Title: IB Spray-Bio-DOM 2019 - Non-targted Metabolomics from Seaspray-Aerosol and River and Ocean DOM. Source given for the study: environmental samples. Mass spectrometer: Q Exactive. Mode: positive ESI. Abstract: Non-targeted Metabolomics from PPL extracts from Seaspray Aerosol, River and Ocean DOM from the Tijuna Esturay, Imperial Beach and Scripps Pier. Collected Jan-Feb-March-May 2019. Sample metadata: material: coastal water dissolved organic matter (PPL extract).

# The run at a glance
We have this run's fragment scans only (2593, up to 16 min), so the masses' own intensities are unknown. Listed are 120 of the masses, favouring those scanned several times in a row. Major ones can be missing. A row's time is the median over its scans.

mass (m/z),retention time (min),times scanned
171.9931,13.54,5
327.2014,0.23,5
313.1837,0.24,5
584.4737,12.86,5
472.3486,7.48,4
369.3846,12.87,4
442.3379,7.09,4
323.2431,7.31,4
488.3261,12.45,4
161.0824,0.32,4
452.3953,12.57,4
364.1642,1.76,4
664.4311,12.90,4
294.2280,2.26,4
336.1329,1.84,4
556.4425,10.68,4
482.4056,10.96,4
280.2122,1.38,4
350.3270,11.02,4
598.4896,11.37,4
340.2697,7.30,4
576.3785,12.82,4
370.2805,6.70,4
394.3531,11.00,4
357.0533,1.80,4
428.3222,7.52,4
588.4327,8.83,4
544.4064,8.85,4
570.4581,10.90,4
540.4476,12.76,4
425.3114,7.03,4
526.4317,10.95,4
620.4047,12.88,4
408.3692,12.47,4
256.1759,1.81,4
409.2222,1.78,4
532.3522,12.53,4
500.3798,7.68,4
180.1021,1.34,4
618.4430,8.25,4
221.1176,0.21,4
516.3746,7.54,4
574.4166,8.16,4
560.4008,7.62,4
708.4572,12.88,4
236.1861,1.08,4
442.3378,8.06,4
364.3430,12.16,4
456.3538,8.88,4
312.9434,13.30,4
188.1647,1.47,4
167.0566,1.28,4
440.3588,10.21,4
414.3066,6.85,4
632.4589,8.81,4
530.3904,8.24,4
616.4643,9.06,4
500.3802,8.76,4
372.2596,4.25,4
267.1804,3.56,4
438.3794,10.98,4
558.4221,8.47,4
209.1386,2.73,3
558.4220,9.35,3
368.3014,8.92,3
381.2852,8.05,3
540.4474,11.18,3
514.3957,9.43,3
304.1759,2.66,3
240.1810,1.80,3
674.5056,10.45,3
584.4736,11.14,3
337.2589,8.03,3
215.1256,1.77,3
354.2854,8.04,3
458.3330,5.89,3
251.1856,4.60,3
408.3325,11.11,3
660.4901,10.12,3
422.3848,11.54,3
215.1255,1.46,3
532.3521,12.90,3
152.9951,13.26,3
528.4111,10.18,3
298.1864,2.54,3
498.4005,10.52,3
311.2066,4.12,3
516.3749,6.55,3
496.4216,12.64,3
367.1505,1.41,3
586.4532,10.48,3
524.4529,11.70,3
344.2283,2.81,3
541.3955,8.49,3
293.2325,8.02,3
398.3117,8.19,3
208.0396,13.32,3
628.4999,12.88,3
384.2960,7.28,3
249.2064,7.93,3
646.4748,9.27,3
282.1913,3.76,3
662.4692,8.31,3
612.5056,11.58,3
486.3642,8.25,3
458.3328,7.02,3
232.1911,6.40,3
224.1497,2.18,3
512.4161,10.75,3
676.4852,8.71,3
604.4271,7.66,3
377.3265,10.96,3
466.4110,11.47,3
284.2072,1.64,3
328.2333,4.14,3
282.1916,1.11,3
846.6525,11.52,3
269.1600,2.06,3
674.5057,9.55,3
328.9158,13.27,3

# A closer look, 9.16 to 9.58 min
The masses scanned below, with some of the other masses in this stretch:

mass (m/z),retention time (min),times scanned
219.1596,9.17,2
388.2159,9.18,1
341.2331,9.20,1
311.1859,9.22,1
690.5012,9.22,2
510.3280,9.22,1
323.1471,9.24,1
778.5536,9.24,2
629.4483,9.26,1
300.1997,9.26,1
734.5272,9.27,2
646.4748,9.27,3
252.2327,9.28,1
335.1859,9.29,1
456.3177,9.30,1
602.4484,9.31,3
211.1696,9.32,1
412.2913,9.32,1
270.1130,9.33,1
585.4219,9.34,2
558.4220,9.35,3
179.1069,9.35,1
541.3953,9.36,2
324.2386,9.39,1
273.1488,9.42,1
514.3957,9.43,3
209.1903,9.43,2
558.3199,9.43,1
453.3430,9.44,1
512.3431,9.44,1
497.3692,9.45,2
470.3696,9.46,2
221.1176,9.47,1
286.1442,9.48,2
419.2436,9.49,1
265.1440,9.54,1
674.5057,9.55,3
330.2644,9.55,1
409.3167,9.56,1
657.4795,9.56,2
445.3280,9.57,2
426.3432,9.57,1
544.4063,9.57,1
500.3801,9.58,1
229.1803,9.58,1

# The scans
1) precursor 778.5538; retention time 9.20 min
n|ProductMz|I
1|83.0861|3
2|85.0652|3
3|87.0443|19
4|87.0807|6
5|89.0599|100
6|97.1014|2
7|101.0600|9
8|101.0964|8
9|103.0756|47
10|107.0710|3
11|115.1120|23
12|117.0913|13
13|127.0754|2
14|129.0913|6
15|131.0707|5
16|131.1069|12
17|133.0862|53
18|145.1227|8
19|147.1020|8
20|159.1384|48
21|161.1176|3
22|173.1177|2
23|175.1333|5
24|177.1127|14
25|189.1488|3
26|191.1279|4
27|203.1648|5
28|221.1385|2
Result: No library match. No confident formula. By mass alone: 159.1384 C9H19O2+, 147.1020 C7H15O3+, 145.1227 C8H17O2+, 131.1069 C7H15O2+, 129.0913 C7H13O2+, 117.0913 C6H13O2+, 115.1120 C7H15O+, 103.0756 C5H11O2+, 101.0964 C6H13O+, 101.0600 C5H9O2+, 89.0599 C4H9O2+, 87.0807 C5H11O+, 87.0443 C4H7O2+.

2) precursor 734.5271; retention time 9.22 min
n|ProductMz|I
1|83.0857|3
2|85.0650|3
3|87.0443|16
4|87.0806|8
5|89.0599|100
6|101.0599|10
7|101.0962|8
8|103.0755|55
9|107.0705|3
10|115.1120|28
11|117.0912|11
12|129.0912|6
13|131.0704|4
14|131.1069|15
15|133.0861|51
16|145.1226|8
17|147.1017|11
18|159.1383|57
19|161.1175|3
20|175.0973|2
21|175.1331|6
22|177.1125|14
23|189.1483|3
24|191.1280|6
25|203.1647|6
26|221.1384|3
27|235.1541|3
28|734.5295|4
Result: Tentative composition C35H76NO14+. (p = 0.78).
Assigned peaks:
  87.0443 C4H7O2+
  87.0806 C5H11O+
  89.0599 C4H9O2+
  101.0599 C5H9O2+
  101.0962 C6H13O+
  103.0755 C5H11O2+
  115.1120 C7H15O+
  117.0912 C6H13O2+
  129.0912 C7H13O2+
  131.0704 C6H11O3+
  131.1069 C7H15O2+
  145.1226 C8H17O2+
  147.1017 C7H15O3+
  159.1383 C9H19O2+
  175.1331 C9H19O3+
  177.1125 C8H17O4+
  191.1280 C9H19O4+
  203.1647 C11H23O3+
  734.5295 C35H76NO14+ precursor

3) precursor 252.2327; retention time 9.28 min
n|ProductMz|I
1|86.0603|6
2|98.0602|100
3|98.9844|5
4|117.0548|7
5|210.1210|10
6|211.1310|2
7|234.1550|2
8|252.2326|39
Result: Ion C16H30NO+, likely [M+H]+ of C16H29NO; structure open. (p = 0.74).
Assigned peaks:
  86.0603 C4H8NO+
  98.0602 C5H8NO+
  252.2326 C16H30NO+ precursor

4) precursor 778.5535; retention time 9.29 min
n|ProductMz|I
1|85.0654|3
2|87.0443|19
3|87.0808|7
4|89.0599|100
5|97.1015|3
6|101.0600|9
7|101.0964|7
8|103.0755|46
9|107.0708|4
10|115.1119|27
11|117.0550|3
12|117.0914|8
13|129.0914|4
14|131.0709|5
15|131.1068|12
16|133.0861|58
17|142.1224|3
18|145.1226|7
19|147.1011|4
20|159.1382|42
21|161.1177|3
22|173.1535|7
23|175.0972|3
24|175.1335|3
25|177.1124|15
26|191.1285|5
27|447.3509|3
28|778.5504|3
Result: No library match. No confident formula. By mass alone: 173.1535 C10H21O2+, 159.1382 C9H19O2+, 145.1226 C8H17O2+, 131.1068 C7H15O2+, 131.0709 C6H11O3+, 117.0914 C6H13O2+, 115.1119 C7H15O+, 103.0755 C5H11O2+, 101.0964 C6H13O+, 101.0600 C5H9O2+, 89.0599 C4H9O2+, 87.0808 C5H11O+, 87.0443 C4H7O2+.

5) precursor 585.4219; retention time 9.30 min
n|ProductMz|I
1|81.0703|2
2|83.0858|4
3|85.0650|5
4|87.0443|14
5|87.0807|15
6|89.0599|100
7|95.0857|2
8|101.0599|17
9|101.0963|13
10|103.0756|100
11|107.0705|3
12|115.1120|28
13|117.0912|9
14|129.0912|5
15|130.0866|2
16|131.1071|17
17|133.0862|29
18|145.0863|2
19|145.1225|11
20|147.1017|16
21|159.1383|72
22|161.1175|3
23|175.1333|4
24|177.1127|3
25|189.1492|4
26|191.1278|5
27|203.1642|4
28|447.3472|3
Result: Tentative composition C29H61O11+. (p = 0.53).
Assigned peaks:
  85.0650 C5H9O+
  87.0443 C4H7O2+
  87.0807 C5H11O+
  89.0599 C4H9O2+
  101.0599 C5H9O2+
  101.0963 C6H13O+
  103.0756 C5H11O2+
  115.1120 C7H15O+
  117.0912 C6H13O2+
  129.0912 C7H13O2+
  131.1071 C7H15O2+
  145.1225 C8H17O2+
  147.1017 C7H15O3+
  159.1383 C9H19O2+
  191.1278 C9H19O4+
  203.1642 C11H23O3+

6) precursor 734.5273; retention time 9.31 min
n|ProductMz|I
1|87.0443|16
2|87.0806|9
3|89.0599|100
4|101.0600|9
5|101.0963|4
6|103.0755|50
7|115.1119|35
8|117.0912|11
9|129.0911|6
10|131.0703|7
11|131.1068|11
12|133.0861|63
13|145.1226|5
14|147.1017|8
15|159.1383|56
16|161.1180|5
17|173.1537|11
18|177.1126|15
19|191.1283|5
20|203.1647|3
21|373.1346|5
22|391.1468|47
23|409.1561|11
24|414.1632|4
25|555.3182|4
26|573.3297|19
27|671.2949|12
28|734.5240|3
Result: Tentative composition C35H76NO14+. (p = 0.78).
Assigned peaks:
  87.0443 C4H7O2+
  87.0806 C5H11O+
  89.0599 C4H9O2+
  101.0600 C5H9O2+
  101.0963 C6H13O+
  103.0755 C5H11O2+
  115.1119 C7H15O+
  117.0912 C6H13O2+
  129.0911 C7H13O2+
  131.0703 C6H11O3+
  131.1068 C7H15O2+
  145.1226 C8H17O2+
  147.1017 C7H15O3+
  159.1383 C9H19O2+
  161.1180 C8H17O3+
  173.1537 C10H21O2+
  177.1126 C8H17O4+
  191.1283 C9H19O4+
  373.1346 C13H25O12+
  409.1561 C13H29O14+
  734.5240 C35H76NO14+ precursor

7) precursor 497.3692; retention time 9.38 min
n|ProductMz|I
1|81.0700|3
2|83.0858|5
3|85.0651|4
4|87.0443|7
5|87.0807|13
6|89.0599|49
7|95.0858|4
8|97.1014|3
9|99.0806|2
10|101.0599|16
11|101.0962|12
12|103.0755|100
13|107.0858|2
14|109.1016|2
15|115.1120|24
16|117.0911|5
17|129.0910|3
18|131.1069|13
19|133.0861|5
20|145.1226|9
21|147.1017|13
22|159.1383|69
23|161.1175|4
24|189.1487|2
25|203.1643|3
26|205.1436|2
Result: Tentative composition C25H53O9+. (p = 0.75).
Assigned peaks:
  83.0858 C6H11+
  87.0443 C4H7O2+
  87.0807 C5H11O+
  89.0599 C4H9O2+
  101.0599 C5H9O2+
  101.0962 C6H13O+
  103.0755 C5H11O2+
  115.1120 C7H15O+
  117.0911 C6H13O2+
  131.1069 C7H15O2+
  145.1226 C8H17O2+
  147.1017 C7H15O3+
  159.1383 C9H19O2+

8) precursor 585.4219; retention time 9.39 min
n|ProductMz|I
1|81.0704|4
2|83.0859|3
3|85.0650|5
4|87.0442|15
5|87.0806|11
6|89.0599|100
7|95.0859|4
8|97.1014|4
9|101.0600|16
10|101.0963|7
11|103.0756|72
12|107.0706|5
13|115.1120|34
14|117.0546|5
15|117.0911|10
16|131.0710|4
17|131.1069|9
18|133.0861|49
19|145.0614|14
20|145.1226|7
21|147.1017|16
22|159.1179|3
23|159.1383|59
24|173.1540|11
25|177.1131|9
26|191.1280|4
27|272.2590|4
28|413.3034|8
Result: Tentative composition C29H61O11+. (p = 0.53).
Assigned peaks:
  81.0704 C6H9+
  85.0650 C5H9O+
  87.0442 C4H7O2+
  87.0806 C5H11O+
  89.0599 C4H9O2+
  97.1014 C7H13+
  101.0600 C5H9O2+
  101.0963 C6H13O+
  103.0756 C5H11O2+
  107.0706 C4H11O3+
  115.1120 C7H15O+
  117.0546 C5H9O3+
  117.0911 C6H13O2+
  131.0710 C6H11O3+
  131.1069 C7H15O2+
  145.1226 C8H17O2+
  147.1017 C7H15O3+
  159.1383 C9H19O2+
  173.1540 C10H21O2+
  177.1131 C8H17O4+

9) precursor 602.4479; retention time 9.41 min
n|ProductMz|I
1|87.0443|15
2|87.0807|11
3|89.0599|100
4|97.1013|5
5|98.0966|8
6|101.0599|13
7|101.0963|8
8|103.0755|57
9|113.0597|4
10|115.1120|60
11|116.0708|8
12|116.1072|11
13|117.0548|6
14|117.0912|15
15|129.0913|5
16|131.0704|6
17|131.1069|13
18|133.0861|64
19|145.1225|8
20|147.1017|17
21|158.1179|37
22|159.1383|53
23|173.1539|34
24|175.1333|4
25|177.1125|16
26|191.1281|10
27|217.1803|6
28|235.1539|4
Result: Ion formula C29H64NO11+; adduct and structure open. (p = 0.93).
Assigned peaks:
  87.0443 C4H7O2+
  87.0807 C5H11O+
  89.0599 C4H9O2+
  97.1013 C7H13+
  101.0599 C5H9O2+
  101.0963 C6H13O+
  103.0755 C5H11O2+
  113.0597 C6H9O2+
  115.1120 C7H15O+
  117.0548 C5H9O3+
  117.0912 C6H13O2+
  129.0913 C7H13O2+
  131.0704 C6H11O3+
  131.1069 C7H15O2+
  145.1225 C8H17O2+
  147.1017 C7H15O3+
  158.1179 C8H16NO2+
  159.1383 C9H19O2+
  173.1539 C10H21O2+
  175.1333 C9H19O3+
  177.1125 C8H17O4+
  191.1281 C9H19O4+
  217.1803 C12H25O3+
  235.1539 C11H23O5+

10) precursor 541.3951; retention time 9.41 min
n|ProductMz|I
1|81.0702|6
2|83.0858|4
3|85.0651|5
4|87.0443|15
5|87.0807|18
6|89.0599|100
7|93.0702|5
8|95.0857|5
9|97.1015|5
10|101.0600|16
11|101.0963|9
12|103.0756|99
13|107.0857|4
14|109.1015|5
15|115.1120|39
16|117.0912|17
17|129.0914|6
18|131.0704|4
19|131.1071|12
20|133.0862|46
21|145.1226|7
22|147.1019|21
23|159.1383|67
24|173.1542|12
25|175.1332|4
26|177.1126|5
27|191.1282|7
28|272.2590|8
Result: Ion C27H57O10+, likely [M+H]+ of C27H56O10; structure open. (p = 0.90).
Assigned peaks:
  81.0702 C6H9+
  83.0858 C6H11+
  85.0651 C5H9O+
  87.0443 C4H7O2+
  87.0807 C5H11O+
  89.0599 C4H9O2+
  93.0702 C7H9+
  95.0857 C7H11+
  97.1015 C7H13+
  101.0600 C5H9O2+
  101.0963 C6H13O+
  103.0756 C5H11O2+
  107.0857 C8H11+
  109.1015 C8H13+
  115.1120 C7H15O+
  117.0912 C6H13O2+
  129.0914 C7H13O2+
  131.1071 C7H15O2+
  145.1226 C8H17O2+
  147.1019 C7H15O3+
  159.1383 C9H19O2+
  173.1542 C10H21O2+
  177.1126 C8H17O4+
  191.1282 C9H19O4+

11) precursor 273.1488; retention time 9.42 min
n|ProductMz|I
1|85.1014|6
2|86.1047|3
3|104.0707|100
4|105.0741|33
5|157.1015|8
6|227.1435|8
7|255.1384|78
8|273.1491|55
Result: Ion C17H21O3+, likely [M+H]+ of C17H20O3; structure open.

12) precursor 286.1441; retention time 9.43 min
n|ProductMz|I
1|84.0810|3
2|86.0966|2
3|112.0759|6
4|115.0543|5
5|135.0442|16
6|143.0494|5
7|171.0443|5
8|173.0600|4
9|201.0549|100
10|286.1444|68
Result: [M+H]+, C17H19NO3, O=C(C=CC=Cc1ccc2c(c1)OCO2)N1CCCCC1, Piperine [level 2].
Assigned peaks:
  84.0810 C5H10N+ tetrahydropyridinium (piperidine type)
  86.0966 C5H12N+
  112.0759 C6H10NO+
  115.0543 C9H7+
  135.0442 C8H7O2+
  143.0494 C10H7O+
  171.0443 C11H7O2+
  173.0600 C11H9O2+
  201.0549 C12H9O3+ loss of C5H11N
  286.1444 C17H20NO3+ precursor

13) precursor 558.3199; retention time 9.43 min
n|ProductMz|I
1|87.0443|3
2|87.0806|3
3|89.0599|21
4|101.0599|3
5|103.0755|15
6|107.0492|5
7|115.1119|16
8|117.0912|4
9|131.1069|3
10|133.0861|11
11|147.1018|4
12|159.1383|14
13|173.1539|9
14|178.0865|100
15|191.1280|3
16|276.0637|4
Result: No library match. Formula candidates: C28H49NO8P+, score 0.80. The first would be C28H48NO8P as [M+H]+. Assuming C28H49NO8P+: fragments: 178.0865 C10H12NO2+, 173.1539 C10H21O2+, 159.1383 C9H19O2+, 147.1018 C7H15O3+, 115.1119 C7H15O+, 107.0492 C7H7O+, 103.0755 C5H11O2+.

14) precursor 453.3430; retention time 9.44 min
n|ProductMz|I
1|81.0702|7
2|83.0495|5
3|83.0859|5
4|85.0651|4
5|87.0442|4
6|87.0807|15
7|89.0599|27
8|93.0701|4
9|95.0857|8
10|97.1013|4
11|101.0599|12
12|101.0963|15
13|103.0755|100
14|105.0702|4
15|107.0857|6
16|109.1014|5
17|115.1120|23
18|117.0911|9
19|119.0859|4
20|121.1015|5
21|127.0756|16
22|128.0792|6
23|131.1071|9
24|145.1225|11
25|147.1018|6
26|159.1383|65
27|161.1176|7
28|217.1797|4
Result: Tentative composition C23H49O8+. (p = 0.56).
Assigned peaks:
  81.0702 C6H9+
  83.0495 C5H7O+
  83.0859 C6H11+
  85.0651 C5H9O+
  87.0442 C4H7O2+
  87.0807 C5H11O+
  89.0599 C4H9O2+
  95.0857 C7H11+
  101.0599 C5H9O2+
  101.0963 C6H13O+
  103.0755 C5H11O2+
  107.0857 C8H11+
  109.1014 C8H13+
  115.1120 C7H15O+
  117.0911 C6H13O2+
  119.0859 C9H11+
  121.1015 C9H13+
  127.0756 C7H11O2+
  131.1071 C7H15O2+
  145.1225 C8H17O2+
  147.1018 C7H15O3+
  159.1383 C9H19O2+
  161.1176 C8H17O3+

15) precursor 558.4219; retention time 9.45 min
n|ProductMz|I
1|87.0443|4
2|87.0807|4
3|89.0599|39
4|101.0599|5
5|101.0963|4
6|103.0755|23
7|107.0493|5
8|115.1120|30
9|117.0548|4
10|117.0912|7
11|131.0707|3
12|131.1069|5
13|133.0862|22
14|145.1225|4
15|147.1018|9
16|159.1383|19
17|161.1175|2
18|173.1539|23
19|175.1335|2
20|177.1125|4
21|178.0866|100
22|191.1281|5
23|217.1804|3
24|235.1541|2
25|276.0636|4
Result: Appears at about the same time as scan 10, and together they fit one molecule, C27H56O10, as [M+H]+ there and [M+NH4]+ here. So this ion is probably C27H60NO10+.
Assigned peaks:
  87.0443 C4H7O2+
  87.0807 C5H11O+
  89.0599 C4H9O2+
  101.0599 C5H9O2+
  103.0755 C5H11O2+
  107.0493 C7H7O+
  115.1120 C7H15O+
  117.0912 C6H13O2+
  131.1069 C7H15O2+
  147.1018 C7H15O3+
  159.1383 C9H19O2+
  173.1539 C10H21O2+
  177.1125 C8H17O4+
  178.0866 C10H12NO2+
  191.1281 C9H19O4+

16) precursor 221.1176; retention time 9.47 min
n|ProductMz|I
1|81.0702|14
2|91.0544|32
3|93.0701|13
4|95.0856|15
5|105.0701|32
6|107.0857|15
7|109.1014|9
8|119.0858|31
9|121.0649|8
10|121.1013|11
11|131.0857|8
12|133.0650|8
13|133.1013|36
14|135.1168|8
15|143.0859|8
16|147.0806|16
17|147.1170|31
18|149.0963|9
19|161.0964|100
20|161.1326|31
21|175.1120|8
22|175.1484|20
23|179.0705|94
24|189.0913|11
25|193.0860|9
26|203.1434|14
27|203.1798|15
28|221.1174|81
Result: Ion formula C13H17O3+; adduct and structure open. A better scan would help confirm this. (p = 0.98).
Assigned peaks:
  81.0702 C6H9+
  91.0544 C7H7+
  93.0701 C7H9+
  95.0856 C7H11+
  105.0701 C8H9+
  107.0857 C8H11+
  109.1014 C8H13+
  119.0858 C9H11+
  121.0649 C8H9O+
  121.1013 C9H13+
  131.0857 C10H11+ loss of C3H6O3
  133.0650 C9H9O+ loss of C4H8O2
  135.1168 C10H15+ loss of C3H2O3
  143.0859 C11H11+ loss of C2H6O3
  147.0806 C10H11O+ loss of C3H6O2
  147.1170 C11H15+ loss of C2H2O3
  149.0963 C10H13O+ loss of C3H4O2
  161.0964 C11H13O+ loss of C2H4O2
  175.1120 C12H15O+ loss of CH2O2
  179.0705 C10H11O3+ loss of C3H6
  189.0913 C12H13O2+ loss of CH4O
  193.0860 C11H13O3+ loss of C2H4
  221.1174 C13H17O3+ precursor

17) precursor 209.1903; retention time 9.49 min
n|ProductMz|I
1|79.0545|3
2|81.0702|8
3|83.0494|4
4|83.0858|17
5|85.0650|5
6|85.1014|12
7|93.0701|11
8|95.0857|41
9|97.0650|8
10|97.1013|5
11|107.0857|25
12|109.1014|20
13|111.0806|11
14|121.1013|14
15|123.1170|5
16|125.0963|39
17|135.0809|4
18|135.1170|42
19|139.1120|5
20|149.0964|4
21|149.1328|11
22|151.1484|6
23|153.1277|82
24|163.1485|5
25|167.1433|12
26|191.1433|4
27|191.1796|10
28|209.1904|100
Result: Ion formula C14H25O+; adduct and structure open. (p = 1.00).
Assigned peaks:
  81.0702 C6H9+
  83.0494 C5H7O+
  83.0858 C6H11+
  85.0650 C5H9O+
  85.1014 C6H13+
  93.0701 C7H9+
  95.0857 C7H11+
  97.0650 C6H9O+
  97.1013 C7H13+
  107.0857 C8H11+
  109.1014 C8H13+
  111.0806 C7H11O+ loss of C7H14
  121.1013 C9H13+ loss of C5H12O
  123.1170 C9H15+ loss of C5H10O
  125.0963 C8H13O+ loss of C6H12
  135.1170 C10H15+ loss of C4H10O
  139.1120 C9H15O+ loss of C5H10
  149.1328 C11H17+ loss of C3H8O
  151.1484 C11H19+ loss of C3H6O
  153.1277 C10H17O+ loss of C4H8
  163.1485 C12H19+ loss of C2H6O
  167.1433 C11H19O+ loss of C3H6
  191.1796 C14H23+ loss of H2O
  209.1904 C14H25O+ precursor

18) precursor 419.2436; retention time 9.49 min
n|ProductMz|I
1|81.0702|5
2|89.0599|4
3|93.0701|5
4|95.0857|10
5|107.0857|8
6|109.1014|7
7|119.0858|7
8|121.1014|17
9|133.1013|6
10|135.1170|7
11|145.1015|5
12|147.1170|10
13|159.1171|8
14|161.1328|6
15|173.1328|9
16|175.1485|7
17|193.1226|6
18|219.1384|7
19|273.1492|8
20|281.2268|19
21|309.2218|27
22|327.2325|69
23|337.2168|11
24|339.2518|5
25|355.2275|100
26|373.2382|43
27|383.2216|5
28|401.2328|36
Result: Ion formula C24H35O6+; adduct and structure open. (p = 1.00).
Assigned peaks:
  81.0702 C6H9+
  93.0701 C7H9+
  95.0857 C7H11+
  107.0857 C8H11+
  109.1014 C8H13+
  119.0858 C9H11+
  121.1014 C9H13+
  135.1170 C10H15+
  145.1015 C11H13+
  147.1170 C11H15+
  159.1171 C12H15+
  161.1328 C12H17+
  173.1328 C13H17+
  175.1485 C13H19+
  193.1226 C12H17O2+
  219.1384 C14H19O2+
  273.1492 C17H21O3+
  281.2268 C21H29+
  309.2218 C22H29O+
  327.2325 C22H31O2+ loss of C2H4O4
  337.2168 C23H29O2+
  355.2275 C23H31O3+ loss of CH2O2 + H2O
  373.2382 C23H33O4+ loss of CH2O2
  383.2216 C24H31O4+ loss of 2 H2O
  401.2328 C24H33O5+ loss of H2O

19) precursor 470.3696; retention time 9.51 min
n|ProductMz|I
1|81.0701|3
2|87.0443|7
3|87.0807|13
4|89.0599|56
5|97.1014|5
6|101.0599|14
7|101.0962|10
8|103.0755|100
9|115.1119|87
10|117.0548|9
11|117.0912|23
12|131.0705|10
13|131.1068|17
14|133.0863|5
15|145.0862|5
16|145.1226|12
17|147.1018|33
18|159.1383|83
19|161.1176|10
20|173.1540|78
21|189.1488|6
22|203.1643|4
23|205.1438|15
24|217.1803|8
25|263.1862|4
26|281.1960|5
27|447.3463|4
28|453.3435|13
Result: Ion C23H52NO8+, likely [M+NH4]+ of C23H48O8; structure open. (p = 0.82). Class: Organooxygen compounds.
Assigned peaks:
  87.0443 C4H7O2+
  87.0807 C5H11O+
  89.0599 C4H9O2+
  97.1014 C7H13+
  101.0599 C5H9O2+
  101.0962 C6H13O+
  103.0755 C5H11O2+
  115.1119 C7H15O+
  117.0548 C5H9O3+
  117.0912 C6H13O2+
  131.0705 C6H11O3+
  131.1068 C7H15O2+
  145.0862 C7H13O3+
  145.1226 C8H17O2+
  147.1018 C7H15O3+
  159.1383 C9H19O2+
  161.1176 C8H17O3+
  173.1540 C10H21O2+
  189.1488 C10H21O3+
  203.1643 C11H23O3+
  205.1438 C10H21O4+
  217.1803 C12H25O3+
  281.1960 C13H29O6+
  453.3435 C23H49O8+ loss of NH3

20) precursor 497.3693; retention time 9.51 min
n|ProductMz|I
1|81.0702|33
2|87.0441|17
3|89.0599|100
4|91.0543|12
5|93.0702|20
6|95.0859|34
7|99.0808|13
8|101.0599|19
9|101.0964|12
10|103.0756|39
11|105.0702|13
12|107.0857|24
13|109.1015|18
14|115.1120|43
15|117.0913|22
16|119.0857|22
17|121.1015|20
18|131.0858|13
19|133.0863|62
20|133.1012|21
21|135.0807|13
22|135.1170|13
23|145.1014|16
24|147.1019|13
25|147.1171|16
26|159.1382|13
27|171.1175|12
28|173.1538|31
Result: Tentative composition C25H53O9+. (p = 0.75).
Assigned peaks:
  81.0702 C6H9+
  87.0441 C4H7O2+
  89.0599 C4H9O2+
  91.0543 C7H7+
  93.0702 C7H9+
  95.0859 C7H11+
  99.0808 C6H11O+
  101.0599 C5H9O2+
  101.0964 C6H13O+
  103.0756 C5H11O2+
  105.0702 C8H9+
  107.0857 C8H11+
  109.1015 C8H13+
  115.1120 C7H15O+
  117.0913 C6H13O2+
  119.0857 C9H11+
  121.1015 C9H13+
  131.0858 C10H11+
  135.0807 C9H11O+
  135.1170 C10H15+
  145.1014 C11H13+
  147.1019 C7H15O3+
  147.1171 C11H15+
  159.1382 C9H19O2+
  171.1175 C13H15+
  173.1538 C10H21O2+

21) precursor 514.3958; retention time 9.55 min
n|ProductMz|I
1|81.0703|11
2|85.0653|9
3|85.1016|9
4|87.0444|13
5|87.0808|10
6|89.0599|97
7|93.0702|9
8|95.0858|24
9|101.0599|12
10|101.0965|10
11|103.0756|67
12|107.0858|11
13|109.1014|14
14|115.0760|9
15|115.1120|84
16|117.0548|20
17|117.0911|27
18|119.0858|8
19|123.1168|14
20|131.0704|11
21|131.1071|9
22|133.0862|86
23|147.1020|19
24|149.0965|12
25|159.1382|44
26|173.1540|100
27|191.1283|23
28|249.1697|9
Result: Ion C25H56NO9+, likely [M+NH4]+ of C25H52O9; structure open. (p = 0.96).
Chance of each structure for C25H52O9 [M+NH4]+:
  CCCCOCC(C)OCC(C)OCC(C)OCC(C)OCC(C)OCCOCCOCCO (in silico): 10%
  not listed: 90%
Assigned peaks:
  81.0703 C6H9+
  85.0653 C5H9O+
  85.1016 C6H13+
  87.0444 C4H7O2+
  87.0808 C5H11O+
  89.0599 C4H9O2+
  93.0702 C7H9+
  95.0858 C7H11+
  101.0599 C5H9O2+
  101.0965 C6H13O+
  103.0756 C5H11O2+
  107.0858 C8H11+
  109.1014 C8H13+
  115.0760 C6H11O2+
  115.1120 C7H15O+
  117.0548 C5H9O3+
  117.0911 C6H13O2+
  119.0858 C9H11+
  123.1168 C9H15+
  131.0704 C6H11O3+
  131.1071 C7H15O2+
  147.1020 C7H15O3+
  149.0965 C10H13O+
  159.1382 C9H19O2+
  173.1540 C10H21O2+
  191.1283 C9H19O4+
  249.1697 C12H25O5+

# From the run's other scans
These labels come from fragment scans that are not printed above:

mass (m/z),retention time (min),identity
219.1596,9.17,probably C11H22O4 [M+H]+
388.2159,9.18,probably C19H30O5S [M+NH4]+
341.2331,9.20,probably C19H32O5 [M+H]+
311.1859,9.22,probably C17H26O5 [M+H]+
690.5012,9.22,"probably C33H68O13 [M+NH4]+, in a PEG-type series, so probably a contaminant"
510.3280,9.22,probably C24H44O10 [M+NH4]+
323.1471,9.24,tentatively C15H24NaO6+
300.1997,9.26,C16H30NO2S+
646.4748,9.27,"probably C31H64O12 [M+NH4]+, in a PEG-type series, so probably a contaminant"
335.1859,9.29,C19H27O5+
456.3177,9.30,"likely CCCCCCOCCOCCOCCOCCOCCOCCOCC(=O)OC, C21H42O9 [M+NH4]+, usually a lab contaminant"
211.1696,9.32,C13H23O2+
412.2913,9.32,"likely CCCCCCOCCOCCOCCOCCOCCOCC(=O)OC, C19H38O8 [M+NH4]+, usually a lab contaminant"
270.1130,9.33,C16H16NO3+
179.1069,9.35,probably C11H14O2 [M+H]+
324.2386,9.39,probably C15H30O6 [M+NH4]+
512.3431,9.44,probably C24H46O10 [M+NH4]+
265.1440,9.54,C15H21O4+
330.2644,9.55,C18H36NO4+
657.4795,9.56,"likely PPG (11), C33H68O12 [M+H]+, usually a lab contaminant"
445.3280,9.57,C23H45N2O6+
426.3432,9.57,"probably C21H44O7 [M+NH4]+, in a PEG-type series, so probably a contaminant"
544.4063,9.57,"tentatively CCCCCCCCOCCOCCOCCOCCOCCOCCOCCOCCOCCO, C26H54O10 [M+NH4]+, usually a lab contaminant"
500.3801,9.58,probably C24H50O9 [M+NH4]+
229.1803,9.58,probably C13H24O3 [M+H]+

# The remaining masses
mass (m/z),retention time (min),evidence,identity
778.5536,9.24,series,"likely an ethoxylated polymer, in a series with steps of C2H4O"
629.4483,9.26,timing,"probably [M+H]+ of the molecule that gives 646.4748 (C31H64O12), in a PEG-type series, so probably a contaminant"
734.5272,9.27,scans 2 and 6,"tentatively C35H76NO14+, in a PEG-type series, so probably a contaminant"
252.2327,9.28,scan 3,probably C16H29NO [M+H]+
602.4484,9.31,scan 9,"C29H64NO11+, in a PEG-type series, so probably a contaminant"
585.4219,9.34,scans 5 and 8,"tentatively C29H61O11+, in a PEG-type series, so probably a contaminant"
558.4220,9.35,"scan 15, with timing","probably [M+NH4]+ of the molecule that gives 541.3953 (C27H56O10), in a PEG-type series, so probably a contaminant"
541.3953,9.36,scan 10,"probably C27H56O10 [M+H]+, in a PEG-type series, so probably a contaminant"
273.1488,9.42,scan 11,probably C17H20O3 [M+H]+
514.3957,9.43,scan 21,"probably C25H52O9 [M+NH4]+, in a PEG-type series, so probably a contaminant"
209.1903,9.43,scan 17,C14H25O+
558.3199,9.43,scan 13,unknown
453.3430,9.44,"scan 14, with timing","probably [M+H]+ of the molecule that gives 470.3696 (C23H48O8), in a PEG-type series, so probably a contaminant"
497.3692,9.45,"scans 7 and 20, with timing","probably [M+H]+ of the molecule that gives 514.3957 (C25H52O9), in a PEG-type series, so probably a contaminant"
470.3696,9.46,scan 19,"probably C23H48O8 [M+NH4]+, in a PEG-type series, so probably a contaminant"
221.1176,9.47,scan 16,probably C13H17O3+
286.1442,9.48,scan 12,"putatively Piperine, C17H19NO3 [M+H]+"
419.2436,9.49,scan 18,C24H35O6+
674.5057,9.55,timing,"probably [M+NH4]+ of the molecule that gives 657.4795 (likely PPG (11)), usually a lab contaminant"
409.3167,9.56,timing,"probably [M+H]+ of the molecule that gives 426.3432 (C21H44O7), in a PEG-type series, so probably a contaminant"

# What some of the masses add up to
- At 9.27 min, 2 masses probably come from one molecule, C31H64O12, in a PEG-type series, so probably a contaminant: 646.4748 [M+NH4]+ and 629.4483 [M+H]+.
- At 9.36 min, 2 masses probably come from one molecule, C27H56O10, in a PEG-type series, so probably a contaminant: 541.3953 [M+H]+ and 558.4220 [M+NH4]+.
- At 9.43 min, 2 masses probably come from one molecule, C25H52O9, in a PEG-type series, so probably a contaminant: 514.3957 [M+NH4]+ and 497.3692 [M+H]+.
- At 9.46 min, 2 masses probably come from one molecule, C23H48O8, in a PEG-type series, so probably a contaminant: 470.3696 [M+NH4]+ and 453.3430 [M+H]+.
- At 9.56 min, 2 masses probably come from one molecule, likely PPG (11) (C33H68O12), usually a lab contaminant: 657.4795 [M+H]+ and 674.5057 [M+NH4]+.
- At 9.57 min, 2 masses probably come from one molecule, C21H44O7, in a PEG-type series, so probably a contaminant: 426.3432 [M+NH4]+ and 409.3167 [M+H]+.